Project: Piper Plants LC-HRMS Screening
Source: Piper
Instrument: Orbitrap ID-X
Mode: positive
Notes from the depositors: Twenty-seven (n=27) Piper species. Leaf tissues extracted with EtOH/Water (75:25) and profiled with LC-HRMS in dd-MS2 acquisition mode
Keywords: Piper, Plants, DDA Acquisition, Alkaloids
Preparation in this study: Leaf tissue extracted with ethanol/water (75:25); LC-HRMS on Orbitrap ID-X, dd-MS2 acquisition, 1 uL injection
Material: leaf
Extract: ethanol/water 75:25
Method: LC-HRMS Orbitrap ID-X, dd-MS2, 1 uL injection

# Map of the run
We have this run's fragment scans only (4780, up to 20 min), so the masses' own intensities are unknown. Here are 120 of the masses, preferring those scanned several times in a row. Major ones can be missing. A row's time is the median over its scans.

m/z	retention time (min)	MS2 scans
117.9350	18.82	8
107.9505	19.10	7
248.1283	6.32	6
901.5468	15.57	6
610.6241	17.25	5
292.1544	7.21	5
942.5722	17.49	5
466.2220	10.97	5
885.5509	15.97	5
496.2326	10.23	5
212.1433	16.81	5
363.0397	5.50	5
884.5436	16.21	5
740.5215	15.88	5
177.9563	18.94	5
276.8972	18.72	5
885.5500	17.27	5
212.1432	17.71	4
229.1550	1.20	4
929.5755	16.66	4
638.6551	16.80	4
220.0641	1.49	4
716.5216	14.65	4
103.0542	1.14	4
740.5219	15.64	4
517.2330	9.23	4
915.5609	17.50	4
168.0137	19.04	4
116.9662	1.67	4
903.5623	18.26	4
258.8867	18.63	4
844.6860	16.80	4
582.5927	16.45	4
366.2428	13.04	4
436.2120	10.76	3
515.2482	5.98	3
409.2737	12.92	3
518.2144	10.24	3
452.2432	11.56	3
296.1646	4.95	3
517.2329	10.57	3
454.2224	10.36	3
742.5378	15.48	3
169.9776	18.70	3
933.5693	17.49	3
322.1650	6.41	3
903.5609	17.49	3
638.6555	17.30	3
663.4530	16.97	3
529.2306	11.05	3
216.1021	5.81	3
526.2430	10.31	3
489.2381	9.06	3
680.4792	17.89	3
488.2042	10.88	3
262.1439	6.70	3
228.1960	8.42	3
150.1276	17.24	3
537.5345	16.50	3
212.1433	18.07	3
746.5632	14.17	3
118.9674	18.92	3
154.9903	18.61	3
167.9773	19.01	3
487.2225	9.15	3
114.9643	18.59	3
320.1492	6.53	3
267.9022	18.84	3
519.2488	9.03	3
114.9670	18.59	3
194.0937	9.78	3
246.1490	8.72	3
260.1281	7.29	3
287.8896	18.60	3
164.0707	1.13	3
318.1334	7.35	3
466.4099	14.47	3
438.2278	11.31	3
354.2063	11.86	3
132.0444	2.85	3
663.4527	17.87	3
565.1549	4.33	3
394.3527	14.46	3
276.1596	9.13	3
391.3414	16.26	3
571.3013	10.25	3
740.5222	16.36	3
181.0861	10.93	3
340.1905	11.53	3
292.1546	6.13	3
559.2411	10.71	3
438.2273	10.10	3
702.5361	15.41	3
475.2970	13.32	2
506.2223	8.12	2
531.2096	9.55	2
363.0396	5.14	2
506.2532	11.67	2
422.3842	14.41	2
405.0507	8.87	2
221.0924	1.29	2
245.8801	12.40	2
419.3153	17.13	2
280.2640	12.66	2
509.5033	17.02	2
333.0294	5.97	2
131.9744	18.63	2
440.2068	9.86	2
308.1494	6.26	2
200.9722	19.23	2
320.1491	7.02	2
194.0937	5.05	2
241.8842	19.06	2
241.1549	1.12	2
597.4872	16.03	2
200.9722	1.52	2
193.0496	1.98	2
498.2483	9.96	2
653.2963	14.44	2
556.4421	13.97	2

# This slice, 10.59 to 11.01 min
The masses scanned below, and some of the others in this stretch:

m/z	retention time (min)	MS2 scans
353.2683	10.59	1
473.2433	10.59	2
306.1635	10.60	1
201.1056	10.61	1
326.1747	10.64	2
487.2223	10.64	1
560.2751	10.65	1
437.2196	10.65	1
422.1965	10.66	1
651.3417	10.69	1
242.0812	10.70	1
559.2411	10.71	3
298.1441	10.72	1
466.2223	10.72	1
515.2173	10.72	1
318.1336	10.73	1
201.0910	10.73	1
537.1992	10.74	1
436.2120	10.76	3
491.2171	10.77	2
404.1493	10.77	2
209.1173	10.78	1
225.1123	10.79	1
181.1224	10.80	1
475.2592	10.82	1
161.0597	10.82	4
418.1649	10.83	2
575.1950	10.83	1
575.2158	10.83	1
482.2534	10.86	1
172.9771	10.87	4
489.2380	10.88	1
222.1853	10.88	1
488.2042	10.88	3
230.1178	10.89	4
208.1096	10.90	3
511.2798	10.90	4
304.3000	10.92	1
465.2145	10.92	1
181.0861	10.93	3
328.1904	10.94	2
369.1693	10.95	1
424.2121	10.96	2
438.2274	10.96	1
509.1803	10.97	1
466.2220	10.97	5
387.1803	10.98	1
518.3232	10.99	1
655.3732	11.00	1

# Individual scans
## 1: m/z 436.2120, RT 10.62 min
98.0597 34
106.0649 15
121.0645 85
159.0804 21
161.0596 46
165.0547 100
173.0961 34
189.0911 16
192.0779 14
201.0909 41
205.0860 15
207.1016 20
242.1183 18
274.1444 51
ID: Ion formula probably C26H30NO5+.
Peaks: 207.1016 C12H15O3+; 205.0860 C12H13O3+; 201.0909 C13H13O2+; 192.0779 C11H12O3+•; 189.0911 C12H13O2+; 173.0961 C12H13O+; 165.0547 C9H9O3+; 161.0596 C10H9O2+; 159.0804 C11H11O+; 121.0645 C8H9O+; 106.0649 C7H8N+; 98.0597 C5H8NO+

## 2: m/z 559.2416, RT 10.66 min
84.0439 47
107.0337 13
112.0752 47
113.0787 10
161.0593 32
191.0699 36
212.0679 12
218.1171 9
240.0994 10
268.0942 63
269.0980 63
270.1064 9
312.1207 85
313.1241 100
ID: Small ions: 112.0752 C6H10NO+, 107.0337 C3H7O4+, 84.0439 C4H6NO+. Often a marker: 84.0439 (glutamate or glutamine fragment); isomers are possible.

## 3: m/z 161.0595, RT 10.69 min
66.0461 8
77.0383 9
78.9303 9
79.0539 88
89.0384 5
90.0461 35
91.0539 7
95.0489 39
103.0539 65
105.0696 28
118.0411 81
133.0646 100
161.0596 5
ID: Ion formula C10H9O2+; adduct and structure open. May be an in-source fragment.
Peaks: 161.0596 C10H9O2+ precursor; 133.0646 C9H9O+ (CO lost); 118.0411 C8H6O+•; 105.0696 C8H9+ (C2O2 lost); 103.0539 C8H7+ (C2H2O2 lost); 95.0489 C6H7O+ (C4H2O lost); 91.0539 C7H7+ (C3H2O2 lost); 90.0461 C7H6+•; 89.0384 C7H5+ (C3H4O2 lost); 79.0539 C6H7+ (C4H2O2 lost); 77.0383 C6H5+ (C4H4O2 lost)

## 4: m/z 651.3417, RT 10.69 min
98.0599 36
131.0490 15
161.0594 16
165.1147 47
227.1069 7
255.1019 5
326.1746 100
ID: Ion formula C40H47N2O6+; adduct and structure open.
Peaks: 326.1746 C20H24NO3+; 255.1019 C16H15O3+; 227.1069 C15H15O2+; 165.1147 C10H15NO+•; 161.0594 C10H9O2+; 131.0490 C9H7O+; 98.0599 C5H8NO+

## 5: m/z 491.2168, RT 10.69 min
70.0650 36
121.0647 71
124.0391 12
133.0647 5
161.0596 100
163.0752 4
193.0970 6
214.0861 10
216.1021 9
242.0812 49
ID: Ion formula C28H31N2O6+; adduct and structure open.
Peaks: 242.0812 C14H12NO3+; 216.1021 C13H14NO2+; 214.0861 C13H12NO2+; 193.0970 C10H13N2O2+; 163.0752 C10H11O2+; 161.0596 C10H9O2+; 133.0647 C9H9O+; 124.0391 C6H6NO2+; 121.0647 C8H9O+; 70.0650 C4H8N+

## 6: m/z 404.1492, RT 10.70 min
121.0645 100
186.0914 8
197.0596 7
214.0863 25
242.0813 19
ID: Ion formula probably C24H22NO5+.
Peaks: 242.0813 C14H12NO3+; 214.0863 C13H12NO2+; 197.0596 C13H9O2+; 186.0914 C12H12NO+; 121.0645 C8H9O+

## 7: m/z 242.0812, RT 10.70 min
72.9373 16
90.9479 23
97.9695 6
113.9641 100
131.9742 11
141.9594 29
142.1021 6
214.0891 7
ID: Reads as iron adduct ion (FeC8H21NO2Na+).

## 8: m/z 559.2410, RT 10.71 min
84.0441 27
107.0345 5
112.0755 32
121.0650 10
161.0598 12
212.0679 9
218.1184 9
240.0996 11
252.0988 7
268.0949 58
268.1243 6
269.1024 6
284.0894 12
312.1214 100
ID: Small ions: 121.0650 C8H9O+, 112.0755 C6H10NO+, 84.0441 C4H6NO+. Often a marker: 84.0441 (glutamate or glutamine fragment); isomers are possible.

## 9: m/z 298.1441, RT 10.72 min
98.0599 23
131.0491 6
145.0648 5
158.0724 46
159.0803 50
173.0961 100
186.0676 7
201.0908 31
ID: Likely formula C18H19NO3 ([M+H]+, ion C18H20NO3+).
Peaks: 201.0908 C13H13O2+ (C5H7NO lost); 173.0961 C12H13O+; 159.0803 C11H11O+; 158.0724 C11H10O+•; 145.0648 C10H9O+; 131.0491 C9H7O+; 98.0599 C5H8NO+

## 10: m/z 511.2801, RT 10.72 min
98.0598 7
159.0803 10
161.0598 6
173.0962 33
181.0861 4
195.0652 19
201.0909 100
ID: Ion formula probably C29H39N2O6+.
Peaks: 201.0909 C13H13O2+; 195.0652 C10H11O4+; 181.0861 C10H13O3+; 173.0962 C12H13O+; 161.0598 C10H9O2+; 159.0803 C11H11O+; 98.0598 C5H8NO+

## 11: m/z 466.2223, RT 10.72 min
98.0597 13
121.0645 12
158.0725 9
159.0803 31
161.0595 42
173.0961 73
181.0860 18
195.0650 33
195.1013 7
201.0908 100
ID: Ion formula probably C27H32NO6+.
Peaks: 201.0908 C13H13O2+; 195.1013 C11H15O3+; 195.0650 C10H11O4+; 181.0860 C10H13O3+; 173.0961 C12H13O+; 161.0595 C10H9O2+; 159.0803 C11H11O+; 121.0645 C8H9O+; 98.0597 C5H8NO+

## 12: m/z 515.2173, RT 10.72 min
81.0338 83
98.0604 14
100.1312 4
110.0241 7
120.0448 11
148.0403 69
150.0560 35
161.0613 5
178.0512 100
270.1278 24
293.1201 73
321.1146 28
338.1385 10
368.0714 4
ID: Small ions: 98.0604 C5H8NO+, 81.0338 C5H5O+.

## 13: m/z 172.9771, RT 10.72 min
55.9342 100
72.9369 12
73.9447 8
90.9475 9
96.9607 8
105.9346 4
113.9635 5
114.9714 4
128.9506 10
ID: Reads as inorganic or metal-containing ion.

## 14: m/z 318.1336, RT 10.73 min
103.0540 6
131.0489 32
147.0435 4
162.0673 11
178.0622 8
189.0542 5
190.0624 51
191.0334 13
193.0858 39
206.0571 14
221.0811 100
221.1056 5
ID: [M+H]+ of Piperlongumine (C17H19NO5); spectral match. COc1cc(C=CC(=O)N2CCC=CC2=O)cc(OC)c1OC.
Peaks: 221.0811 C12H13O4+ from *C(=O)C=Cc1cc(OC)c(OC)c(OC)c1; 206.0571 C11H10O4+•; 193.0858 C11H13O3+ from *C=Cc1cc(OC)c(OC)c(OC)c1; 191.0334 C10H7O4+; 190.0624 C11H10O3+•; 189.0542 C11H9O3+; 162.0673 C10H10O2+•

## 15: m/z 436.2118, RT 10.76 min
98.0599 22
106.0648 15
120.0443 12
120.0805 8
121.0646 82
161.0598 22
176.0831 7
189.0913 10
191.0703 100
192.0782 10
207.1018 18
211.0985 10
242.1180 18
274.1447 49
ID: Likely formula C26H29NO5 ([M+H]+, ion C26H30NO5+).
Peaks: 242.1180 C15H16NO2+; 207.1018 C12H15O3+; 192.0782 C11H12O3+•; 191.0703 C11H11O3+; 189.0913 C12H13O2+; 161.0598 C10H9O2+; 121.0646 C8H9O+; 120.0805 C8H10N+; 120.0443 C7H6NO+; 106.0648 C7H8N+; 98.0599 C5H8NO+
Structure candidates for C26H29NO5 [M+H]+, most likely first: COc1ccc(C=C2C(=O)C(=Cc3ccc(OC)cc3OC)C3CCC2N3C)c(OC)c1 (0.07); COc1ccc(OC)c(C=CC(=O)N2CCC3(CC2)CC(=O)c2cc(C)cc(C)c2O3)c1 (0.06); COc1ccc(C=CC(=O)N2CCC3(CC2)CC(=O)c2c(C)cc(C)cc2O3)c(OC)c1 (0.04); COc1ccc(OC)c(C=CC(=O)N2CCC3(CC2)CC(=O)c2ccc(C)c(C)c2O3)c1 (0.04); COc1ccc(C=CC(=O)N2CCC3(CC2)CC(=O)c2cc(C)cc(C)c2O3)cc1OC (0.04); something else (0.75)

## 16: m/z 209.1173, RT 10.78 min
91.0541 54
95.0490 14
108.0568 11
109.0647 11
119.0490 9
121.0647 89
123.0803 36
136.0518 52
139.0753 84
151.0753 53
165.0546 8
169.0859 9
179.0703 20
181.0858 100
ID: Ion formula C12H17O3+; adduct and structure open.
Peaks: 181.0858 C10H13O3+ (C2H4 lost); 179.0703 C10H11O3+ (C2H6 lost); 169.0859 C9H13O3+ (C3H4 lost); 165.0546 C9H9O3+ (C3H8 lost); 151.0753 C9H11O2+ (C3H6O lost); 139.0753 C8H11O2+ (C4H6O lost); 136.0518 C8H8O2+•; 123.0803 C8H11O+ (C4H6O2 lost); 121.0647 C8H9O+ (C4H8O2 lost); 119.0490 C8H7O+ (C4H10O2 lost); 109.0647 C7H9O+; 108.0568 C7H8O+•; 95.0490 C6H7O+; 91.0541 C7H7+

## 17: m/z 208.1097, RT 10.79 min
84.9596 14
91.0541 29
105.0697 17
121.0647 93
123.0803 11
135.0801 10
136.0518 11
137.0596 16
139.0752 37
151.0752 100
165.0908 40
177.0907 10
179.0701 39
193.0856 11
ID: Tentative formulas, best first: C8H19NO3P+, score 0.61. If C8H19NO3P+: assigned product ions: 105.0697 C8H9+, 91.0541 C7H7+.

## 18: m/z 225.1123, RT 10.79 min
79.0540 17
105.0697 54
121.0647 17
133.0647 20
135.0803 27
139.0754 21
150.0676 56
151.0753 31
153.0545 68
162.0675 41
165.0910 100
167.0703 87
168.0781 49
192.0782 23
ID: Ion formula C12H17O4+; adduct and structure open.
Peaks: 192.0782 C11H12O3+•; 168.0781 C9H12O3+•; 167.0703 C9H11O3+ (C3H6O lost); 165.0910 C10H13O2+ (C2H4O2 lost); 162.0675 C10H10O2+•; 153.0545 C8H9O3+ (C4H8O lost); 151.0753 C9H11O2+ (C3H6O2 lost); 150.0676 C9H10O2+•; 139.0754 C8H11O2+ (C4H6O2 lost); 135.0803 C9H11O+ (C3H6O3 lost); 133.0647 C9H9O+ (C3H8O3 lost); 121.0647 C8H9O+; 105.0697 C8H9+; 79.0540 C6H7+

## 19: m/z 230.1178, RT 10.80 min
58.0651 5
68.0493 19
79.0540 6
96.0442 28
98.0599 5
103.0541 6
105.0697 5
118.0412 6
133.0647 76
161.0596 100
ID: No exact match. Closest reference: Piperlotine A, COc1ccc(C=CC(=O)N2CCCC2)cc1 ([M+H]+ 232.1332), shifted by -2.0157 (-H2). That gives C14H15NO2 ([M+H]+). Likely change: two fewer hydrogens (one more ring or double bond). Treat the relationship as a lead only.
Peaks: 161.0596 C10H9O2+ (C4H7N lost); 133.0647 C9H9O+ (C5H7NO lost); 105.0697 C8H9+; 103.0541 C8H7+; 98.0599 C5H8NO+; 96.0442 C5H6NO+; 79.0540 C6H7+; 68.0493 C4H6N+

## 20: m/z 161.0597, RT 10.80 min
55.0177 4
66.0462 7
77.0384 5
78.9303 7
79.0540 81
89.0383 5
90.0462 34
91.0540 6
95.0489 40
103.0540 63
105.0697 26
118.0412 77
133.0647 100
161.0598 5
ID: Ion formula C10H9O2+; adduct and structure open. May be an in-source fragment.
Peaks: 161.0598 C10H9O2+ precursor; 133.0647 C9H9O+ (CO lost); 118.0412 C8H6O+•; 105.0697 C8H9+ (C2O2 lost); 103.0540 C8H7+ (C2H2O2 lost); 95.0489 C6H7O+ (C4H2O lost); 91.0540 C7H7+ (C3H2O2 lost); 90.0462 C7H6+•; 89.0383 C7H5+ (C3H4O2 lost); 79.0540 C6H7+ (C4H2O2 lost); 77.0384 C6H5+ (C4H4O2 lost); 55.0177 C3H3O+

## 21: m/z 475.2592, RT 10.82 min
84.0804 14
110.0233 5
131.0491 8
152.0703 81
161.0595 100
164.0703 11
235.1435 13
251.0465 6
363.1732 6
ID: Small ions: 152.0703 C8H10NO2+, 110.0233 C5H4NO2+, 84.0804 C5H10N+.

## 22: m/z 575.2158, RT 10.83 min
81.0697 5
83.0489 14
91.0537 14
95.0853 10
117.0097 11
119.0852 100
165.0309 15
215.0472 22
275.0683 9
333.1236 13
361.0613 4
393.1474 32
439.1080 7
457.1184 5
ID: Small ions: 119.0852 C9H11+, 95.0853 C7H11+, 91.0537 C7H7+, 83.0489 C5H7O+, 81.0697 C6H9+.

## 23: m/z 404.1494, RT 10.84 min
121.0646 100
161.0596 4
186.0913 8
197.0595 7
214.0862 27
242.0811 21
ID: Ion formula probably C24H22NO5+.
Peaks: 242.0811 C14H12NO3+; 214.0862 C13H12NO2+; 197.0595 C13H9O2+; 186.0913 C12H12NO+; 161.0596 C10H9O2+; 121.0646 C8H9O+

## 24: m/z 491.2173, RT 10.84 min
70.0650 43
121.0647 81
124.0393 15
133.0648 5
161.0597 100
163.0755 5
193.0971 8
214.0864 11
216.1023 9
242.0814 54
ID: Ion formula C28H31N2O6+; adduct and structure open.
Peaks: 242.0814 C14H12NO3+; 216.1023 C13H14NO2+; 214.0864 C13H12NO2+; 193.0971 C10H13N2O2+; 163.0755 C10H11O2+; 161.0597 C10H9O2+; 133.0648 C9H9O+; 124.0393 C6H6NO2+; 121.0647 C8H9O+; 70.0650 C4H8N+

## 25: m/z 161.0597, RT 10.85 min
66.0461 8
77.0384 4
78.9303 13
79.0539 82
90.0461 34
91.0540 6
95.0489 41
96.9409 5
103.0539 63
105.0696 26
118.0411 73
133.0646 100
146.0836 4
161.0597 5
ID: Ion formula C10H9O2+; adduct and structure open. May be an in-source fragment.
Peaks: 161.0597 C10H9O2+ precursor; 133.0646 C9H9O+ (CO lost); 118.0411 C8H6O+•; 105.0696 C8H9+ (C2O2 lost); 103.0539 C8H7+ (C2H2O2 lost); 95.0489 C6H7O+ (C4H2O lost); 91.0540 C7H7+ (C3H2O2 lost); 90.0461 C7H6+•; 79.0539 C6H7+ (C4H2O2 lost); 77.0384 C6H5+ (C4H4O2 lost)

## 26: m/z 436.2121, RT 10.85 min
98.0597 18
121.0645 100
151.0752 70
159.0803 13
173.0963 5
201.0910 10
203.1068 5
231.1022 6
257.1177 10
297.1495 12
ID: Ion formula C26H30NO5+; adduct and structure open.
Peaks: 297.1495 C22H19N+•; 257.1177 C16H17O3+; 203.1068 C13H15O2+; 201.0910 C13H13O2+; 173.0963 C12H13O+; 159.0803 C11H11O+; 151.0752 C9H11O2+; 121.0645 C8H9O+; 98.0597 C5H8NO+

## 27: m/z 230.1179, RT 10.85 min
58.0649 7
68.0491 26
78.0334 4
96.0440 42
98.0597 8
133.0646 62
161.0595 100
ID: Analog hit: Piperlotine A | COc1ccc(C=CC(=O)N2CCCC2)cc1 | [M+H]+ | delta -2.0157 | -H2. Ion C14H16NO2+, neutral C14H15NO2. Likely change: two fewer hydrogens (one more ring or double bond). The formula is firmer than the structure.
Peaks: 161.0595 C10H9O2+ (C4H7N lost); 133.0646 C9H9O+ (C5H7NO lost); 98.0597 C5H8NO+; 96.0440 C5H6NO+; 68.0491 C4H6N+

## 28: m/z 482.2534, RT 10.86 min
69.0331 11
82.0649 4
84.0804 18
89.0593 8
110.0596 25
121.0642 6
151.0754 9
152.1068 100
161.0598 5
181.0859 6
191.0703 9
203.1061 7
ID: Ion formula probably C28H36NO6+.
Peaks: 203.1061 C13H15O2+; 191.0703 C11H11O3+; 181.0859 C10H13O3+; 161.0598 C10H9O2+; 152.1068 C9H14NO+; 151.0754 C9H11O2+; 121.0642 C8H9O+; 110.0596 C6H8NO+; 84.0804 C5H10N+; 82.0649 C5H8N+; 69.0331 C4H5O+

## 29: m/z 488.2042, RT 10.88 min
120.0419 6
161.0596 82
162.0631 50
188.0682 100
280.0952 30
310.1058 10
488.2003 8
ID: Ion formula C27H31NNaO6+; adduct and structure open. This ion alone may not settle the call.
Peaks: 488.2003 C27H31NNaO6+ precursor; 310.1058 C18H16NO4+; 188.0682 C9H11NNaO2+; 161.0596 C10H9O2+; 120.0419 C5H7NNaO+

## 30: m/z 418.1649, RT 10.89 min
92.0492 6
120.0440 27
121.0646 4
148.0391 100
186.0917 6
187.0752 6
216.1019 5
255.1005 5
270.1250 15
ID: The ion is best explained as C25H24NO5+.
Peaks: 270.1250 C17H18O3+•; 255.1005 C16H15O3+; 216.1019 C13H14NO2+; 187.0752 C12H11O2+; 186.0917 C12H12NO+; 148.0391 C8H6NO2+; 121.0646 C8H9O+; 120.0440 C7H6NO+; 92.0492 C6H6N+

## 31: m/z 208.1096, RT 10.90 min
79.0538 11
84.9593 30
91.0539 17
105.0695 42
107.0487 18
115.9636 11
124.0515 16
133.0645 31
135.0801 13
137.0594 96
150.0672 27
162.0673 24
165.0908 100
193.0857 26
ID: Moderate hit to alpha-Asarone, C(=CC)c1cc(OC)c(OC)cc1OC; C12H16O3 as [M]+. The formula is firmer than the structure.
Peaks: 193.0857 C11H13O3+ (CH3 lost); 165.0908 C10H13O2+ (C2H3O lost); 162.0673 C10H10O2+•; 150.0672 C9H10O2+•; 137.0594 C8H9O2+ (C4H7O lost); 135.0801 C9H11O+ (C3H5O2 lost); 133.0645 C9H9O+ (C3H7O2 lost); 124.0515 C7H8O2+•; 107.0487 C7H7O+; 105.0695 C8H9+; 91.0539 C7H7+

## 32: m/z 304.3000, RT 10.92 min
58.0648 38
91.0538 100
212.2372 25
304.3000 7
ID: Ion formula C21H38N+; adduct and structure open. Likely class: Benzene and substituted derivatives.
Peaks: 304.3000 C21H38N+ precursor; 212.2372 C14H30N+ (C7H8 lost); 91.0538 C7H7+; 58.0648 C3H8N+

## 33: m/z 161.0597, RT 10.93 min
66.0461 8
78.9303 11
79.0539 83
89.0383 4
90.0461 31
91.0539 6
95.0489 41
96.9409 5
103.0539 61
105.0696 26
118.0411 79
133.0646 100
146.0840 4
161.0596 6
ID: Ion formula C10H9O2+; adduct and structure open. May be an in-source fragment.
Peaks: 161.0596 C10H9O2+ precursor; 133.0646 C9H9O+ (CO lost); 118.0411 C8H6O+•; 105.0696 C8H9+ (C2O2 lost); 103.0539 C8H7+ (C2H2O2 lost); 95.0489 C6H7O+ (C4H2O lost); 91.0539 C7H7+ (C3H2O2 lost); 90.0461 C7H6+•; 89.0383 C7H5+ (C3H4O2 lost); 79.0539 C6H7+ (C4H2O2 lost)

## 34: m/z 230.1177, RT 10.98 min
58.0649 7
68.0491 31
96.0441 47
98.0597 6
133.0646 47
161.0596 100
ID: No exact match. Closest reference: Piperlotine A, COc1ccc(C=CC(=O)N2CCCC2)cc1 ([M+H]+ 232.1332), shifted by -2.0157 (-H2). That gives C14H15NO2 ([M+H]+). Most simply two fewer hydrogens (one more ring or double bond), position undetermined. The scaffold is a hypothesis.
Peaks: 161.0596 C10H9O2+ (C4H7N lost); 133.0646 C9H9O+ (C5H7NO lost); 98.0597 C5H8NO+; 96.0441 C5H6NO+; 68.0491 C4H6N+

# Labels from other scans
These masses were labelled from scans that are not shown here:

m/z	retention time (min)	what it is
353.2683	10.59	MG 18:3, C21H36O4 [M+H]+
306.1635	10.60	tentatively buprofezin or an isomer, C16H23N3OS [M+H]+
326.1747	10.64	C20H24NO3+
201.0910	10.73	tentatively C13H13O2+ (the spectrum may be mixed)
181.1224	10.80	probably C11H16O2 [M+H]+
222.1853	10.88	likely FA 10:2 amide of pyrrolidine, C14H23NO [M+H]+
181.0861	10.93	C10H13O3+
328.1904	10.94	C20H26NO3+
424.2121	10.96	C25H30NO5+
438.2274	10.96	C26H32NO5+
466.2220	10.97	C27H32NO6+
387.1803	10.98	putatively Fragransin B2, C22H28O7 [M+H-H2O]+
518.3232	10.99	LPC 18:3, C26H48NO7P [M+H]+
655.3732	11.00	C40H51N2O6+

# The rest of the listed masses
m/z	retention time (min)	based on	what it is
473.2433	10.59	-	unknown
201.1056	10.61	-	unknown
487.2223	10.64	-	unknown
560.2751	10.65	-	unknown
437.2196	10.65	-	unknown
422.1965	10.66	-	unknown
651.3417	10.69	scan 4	C40H47N2O6+
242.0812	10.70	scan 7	probably an iron adduct ion
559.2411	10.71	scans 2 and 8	unknown
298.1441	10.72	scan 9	probably C18H19NO3 [M+H]+
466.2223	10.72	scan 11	tentatively C27H32NO6+
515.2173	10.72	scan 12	unknown
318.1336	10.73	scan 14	putatively Piperlongumine, C17H19NO5 [M+H]+
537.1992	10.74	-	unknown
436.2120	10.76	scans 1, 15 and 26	probably C26H29NO5 [M+H]+
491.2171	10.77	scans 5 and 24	C28H31N2O6+
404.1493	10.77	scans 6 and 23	tentatively C24H22NO5+
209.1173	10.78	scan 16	C12H17O3+
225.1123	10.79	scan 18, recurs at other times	C12H17O4+ (perhaps background, or a peak's tail)
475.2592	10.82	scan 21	unknown
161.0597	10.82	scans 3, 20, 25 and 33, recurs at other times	C10H9O2+ (perhaps background, or a peak's tail)
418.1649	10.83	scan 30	C25H24NO5+
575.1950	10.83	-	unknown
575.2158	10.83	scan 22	unknown
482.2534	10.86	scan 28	tentatively C28H36NO6+
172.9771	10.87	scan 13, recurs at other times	probably an inorganic or metal-containing ion (perhaps background, or a peak's tail)
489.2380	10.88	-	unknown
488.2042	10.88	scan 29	probably C27H31NNaO6+
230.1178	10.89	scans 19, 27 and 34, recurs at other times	probably C14H15NO2 [M+H]+ (perhaps background, or a peak's tail)
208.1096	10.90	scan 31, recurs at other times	tentatively alpha-Asarone or an isomer, C12H16O3 [M]+ (perhaps background, or a peak's tail)
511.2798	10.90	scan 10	tentatively C29H39N2O6+
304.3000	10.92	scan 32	C21H38N+
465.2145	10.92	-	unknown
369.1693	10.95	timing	probably [M+H-2H2O]+ of the molecule that gives 387.1803 (putatively Fragransin B2)
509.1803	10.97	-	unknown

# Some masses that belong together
- At 10.98 min, 2 masses probably come from one molecule, putatively Fragransin B2 (C22H28O7): 387.1803 [M+H-H2O]+ and 369.1693 [M+H-2H2O]+.